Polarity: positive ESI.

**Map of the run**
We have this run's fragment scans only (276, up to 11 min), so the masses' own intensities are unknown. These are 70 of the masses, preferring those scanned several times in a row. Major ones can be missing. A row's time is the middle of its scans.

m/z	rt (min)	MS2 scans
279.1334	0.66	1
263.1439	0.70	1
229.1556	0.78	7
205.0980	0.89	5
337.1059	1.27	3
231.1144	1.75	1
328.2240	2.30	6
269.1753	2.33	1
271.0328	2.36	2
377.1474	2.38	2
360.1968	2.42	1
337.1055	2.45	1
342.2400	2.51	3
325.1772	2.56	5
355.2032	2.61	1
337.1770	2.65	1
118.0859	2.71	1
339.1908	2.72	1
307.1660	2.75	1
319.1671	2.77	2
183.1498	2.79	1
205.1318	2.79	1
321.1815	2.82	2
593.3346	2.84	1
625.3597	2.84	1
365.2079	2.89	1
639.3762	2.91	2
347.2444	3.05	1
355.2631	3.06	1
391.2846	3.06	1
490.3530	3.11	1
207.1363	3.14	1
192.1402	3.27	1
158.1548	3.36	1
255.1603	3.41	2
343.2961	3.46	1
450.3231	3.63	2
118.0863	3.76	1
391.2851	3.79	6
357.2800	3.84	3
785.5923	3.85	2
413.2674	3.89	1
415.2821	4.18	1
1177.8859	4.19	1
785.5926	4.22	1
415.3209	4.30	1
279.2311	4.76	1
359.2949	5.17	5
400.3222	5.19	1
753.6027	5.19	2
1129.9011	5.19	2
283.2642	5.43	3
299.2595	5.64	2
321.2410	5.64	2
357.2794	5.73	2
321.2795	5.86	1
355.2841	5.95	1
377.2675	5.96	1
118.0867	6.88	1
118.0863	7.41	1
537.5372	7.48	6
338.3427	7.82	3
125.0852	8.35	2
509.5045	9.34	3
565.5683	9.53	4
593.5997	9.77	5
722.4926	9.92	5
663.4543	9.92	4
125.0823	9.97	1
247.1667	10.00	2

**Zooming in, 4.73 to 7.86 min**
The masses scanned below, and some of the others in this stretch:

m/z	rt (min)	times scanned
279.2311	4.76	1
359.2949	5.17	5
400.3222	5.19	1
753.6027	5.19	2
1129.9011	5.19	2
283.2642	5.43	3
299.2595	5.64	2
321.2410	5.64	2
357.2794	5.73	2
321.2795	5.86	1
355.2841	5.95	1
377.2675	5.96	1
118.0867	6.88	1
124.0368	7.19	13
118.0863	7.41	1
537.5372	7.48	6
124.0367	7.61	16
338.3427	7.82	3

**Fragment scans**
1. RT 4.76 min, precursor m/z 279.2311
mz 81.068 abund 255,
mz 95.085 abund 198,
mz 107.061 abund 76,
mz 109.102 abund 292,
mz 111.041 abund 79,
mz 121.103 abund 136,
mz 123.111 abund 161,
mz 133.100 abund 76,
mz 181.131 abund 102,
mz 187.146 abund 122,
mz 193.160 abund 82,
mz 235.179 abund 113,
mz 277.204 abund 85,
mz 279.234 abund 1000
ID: By mass alone: 109.102 C8H13+, 95.085 C7H11+.

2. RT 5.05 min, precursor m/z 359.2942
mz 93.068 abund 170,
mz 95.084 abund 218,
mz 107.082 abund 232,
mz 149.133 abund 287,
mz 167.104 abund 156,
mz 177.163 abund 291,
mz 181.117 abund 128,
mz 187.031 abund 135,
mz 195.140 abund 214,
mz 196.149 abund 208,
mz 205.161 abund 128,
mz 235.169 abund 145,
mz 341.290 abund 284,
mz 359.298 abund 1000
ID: By mass alone: 149.133 C11H17+.

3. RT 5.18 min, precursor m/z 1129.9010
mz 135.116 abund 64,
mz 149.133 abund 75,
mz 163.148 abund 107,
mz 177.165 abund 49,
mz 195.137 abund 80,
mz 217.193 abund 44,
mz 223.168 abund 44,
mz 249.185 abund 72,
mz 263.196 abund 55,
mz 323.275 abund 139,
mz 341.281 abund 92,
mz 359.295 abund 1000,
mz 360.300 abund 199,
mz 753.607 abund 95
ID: By mass alone: 163.148 C12H19+, 149.133 C11H17+, 135.116 C10H15+.

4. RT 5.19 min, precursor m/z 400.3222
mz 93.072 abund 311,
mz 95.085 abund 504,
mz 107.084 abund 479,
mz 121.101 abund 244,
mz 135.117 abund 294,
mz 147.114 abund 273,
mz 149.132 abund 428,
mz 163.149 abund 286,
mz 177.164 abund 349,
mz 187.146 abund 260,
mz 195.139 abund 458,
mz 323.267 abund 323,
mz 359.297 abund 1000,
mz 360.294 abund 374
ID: Tentative composition C26H42NO2+. Another ion of the same compound would help confirm this.

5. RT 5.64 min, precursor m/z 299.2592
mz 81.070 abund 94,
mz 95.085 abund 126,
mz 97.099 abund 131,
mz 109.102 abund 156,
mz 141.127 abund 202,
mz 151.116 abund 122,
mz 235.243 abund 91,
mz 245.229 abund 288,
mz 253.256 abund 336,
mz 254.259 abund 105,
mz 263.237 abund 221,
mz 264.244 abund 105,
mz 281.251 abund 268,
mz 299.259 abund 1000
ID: Ion formula C18H35O3+; adduct and structure open. This scan alone may not settle the call.

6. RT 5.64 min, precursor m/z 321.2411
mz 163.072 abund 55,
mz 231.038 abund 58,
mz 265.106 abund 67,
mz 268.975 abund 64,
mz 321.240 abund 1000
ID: Ion formula C18H34NaO3+; adduct and structure open. Another ion of the same compound would help confirm this.

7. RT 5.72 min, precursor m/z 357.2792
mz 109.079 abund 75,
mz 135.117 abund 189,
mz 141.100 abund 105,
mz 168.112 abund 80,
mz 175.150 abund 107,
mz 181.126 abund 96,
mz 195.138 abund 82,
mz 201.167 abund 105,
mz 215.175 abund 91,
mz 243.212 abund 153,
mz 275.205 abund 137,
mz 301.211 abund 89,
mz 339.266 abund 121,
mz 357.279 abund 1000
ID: Tentative composition C24H37O2+.

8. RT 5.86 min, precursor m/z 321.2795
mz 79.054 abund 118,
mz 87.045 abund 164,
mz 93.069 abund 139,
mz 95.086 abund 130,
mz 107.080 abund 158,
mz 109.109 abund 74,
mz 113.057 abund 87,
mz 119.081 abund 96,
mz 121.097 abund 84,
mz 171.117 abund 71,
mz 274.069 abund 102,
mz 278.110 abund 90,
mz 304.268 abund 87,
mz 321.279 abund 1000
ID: C21H37O2+; most likely C21H36O2 as [M+H]+. No structure assigned.

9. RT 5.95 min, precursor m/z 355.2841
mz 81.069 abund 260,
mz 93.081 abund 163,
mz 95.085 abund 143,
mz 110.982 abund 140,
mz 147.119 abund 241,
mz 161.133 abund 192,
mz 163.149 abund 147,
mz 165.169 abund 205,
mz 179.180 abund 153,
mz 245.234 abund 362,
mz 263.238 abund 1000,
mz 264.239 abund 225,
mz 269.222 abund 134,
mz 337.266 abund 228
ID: A weak lead: MG 18:2, C21H38O4, [M+H]+. Much of the strong signal is not assigned to this ion.

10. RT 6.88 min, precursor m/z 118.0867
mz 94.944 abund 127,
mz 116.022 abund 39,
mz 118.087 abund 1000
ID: Tentative composition C5H12NO2+. This scan alone may not settle the call.

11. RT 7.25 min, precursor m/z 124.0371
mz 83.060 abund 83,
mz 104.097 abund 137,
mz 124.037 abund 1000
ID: Tentative composition C4H7NNaO2+. This scan alone may not settle the call.

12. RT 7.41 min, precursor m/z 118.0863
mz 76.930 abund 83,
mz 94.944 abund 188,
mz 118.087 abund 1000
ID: Tentative composition C5H12NO2+. This scan alone may not settle the call.

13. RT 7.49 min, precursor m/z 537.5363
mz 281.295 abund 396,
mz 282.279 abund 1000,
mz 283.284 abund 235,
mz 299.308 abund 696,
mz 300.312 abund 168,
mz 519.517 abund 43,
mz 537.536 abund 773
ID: [M+H]+ of C34H68N2O2; a weak lead is N-[2-(hexadecanoylamino)ethyl]hexadecanamide, CCCCCCCCCCCCCCCC(=O)NCCNC(=O)CCCCCCCCCCCCCCC or something close to it. This scan alone may not settle the call.
Peak formulas, by exact mass:
281.295 C18H37N2+
282.279 C18H36NO+
537.536 precursor

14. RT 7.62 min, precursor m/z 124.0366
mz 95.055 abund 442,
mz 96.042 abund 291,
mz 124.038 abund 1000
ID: Tentative composition C4H7NNaO2+. This scan alone may not settle the call.

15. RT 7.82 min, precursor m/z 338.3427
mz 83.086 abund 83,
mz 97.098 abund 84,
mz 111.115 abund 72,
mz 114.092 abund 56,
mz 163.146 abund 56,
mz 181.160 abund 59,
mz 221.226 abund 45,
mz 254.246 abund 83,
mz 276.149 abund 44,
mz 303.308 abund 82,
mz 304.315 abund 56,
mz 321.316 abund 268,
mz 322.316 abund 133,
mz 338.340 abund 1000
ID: Probably FA 22:1 amide, C22H43NO, as [M+H]+.

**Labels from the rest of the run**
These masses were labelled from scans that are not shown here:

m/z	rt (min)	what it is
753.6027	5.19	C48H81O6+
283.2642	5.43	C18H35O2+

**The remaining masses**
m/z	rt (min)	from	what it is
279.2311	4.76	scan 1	unlabelled
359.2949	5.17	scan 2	unlabelled
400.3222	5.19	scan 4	tentatively C26H42NO2+
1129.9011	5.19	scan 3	unlabelled
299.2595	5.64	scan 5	probably C18H35O3+
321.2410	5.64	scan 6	probably C18H34NaO3+
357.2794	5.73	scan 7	tentatively C24H37O2+
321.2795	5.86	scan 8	probably C21H36O2 [M+H]+
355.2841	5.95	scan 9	tentatively MG 18:2, C21H38O4 [M+H]+ (the spectrum may be mixed)
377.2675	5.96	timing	probably [M+Na]+ of the molecule that gives 355.2841 (tentatively MG 18:2)
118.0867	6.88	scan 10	tentatively C5H12NO2+
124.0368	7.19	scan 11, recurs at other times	tentatively C4H7NNaO2+ (perhaps background, or a peak's tail)
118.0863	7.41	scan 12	tentatively C5H12NO2+
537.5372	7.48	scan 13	tentatively N-[2-(hexadecanoylamino)ethyl]hexadecanamide or an isomer, C34H68N2O2 [M+H]+, usually a lab contaminant
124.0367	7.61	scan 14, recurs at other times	tentatively C4H7NNaO2+ (perhaps background, or a peak's tail)
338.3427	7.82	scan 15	likely FA 22:1 amide, C22H43NO [M+H]+, usually a lab contaminant

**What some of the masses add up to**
- At 5.95 min, 2 masses probably come from one molecule, tentatively MG 18:2 (C21H38O4): 355.2841 [M+H]+ and 377.2675 [M+Na]+.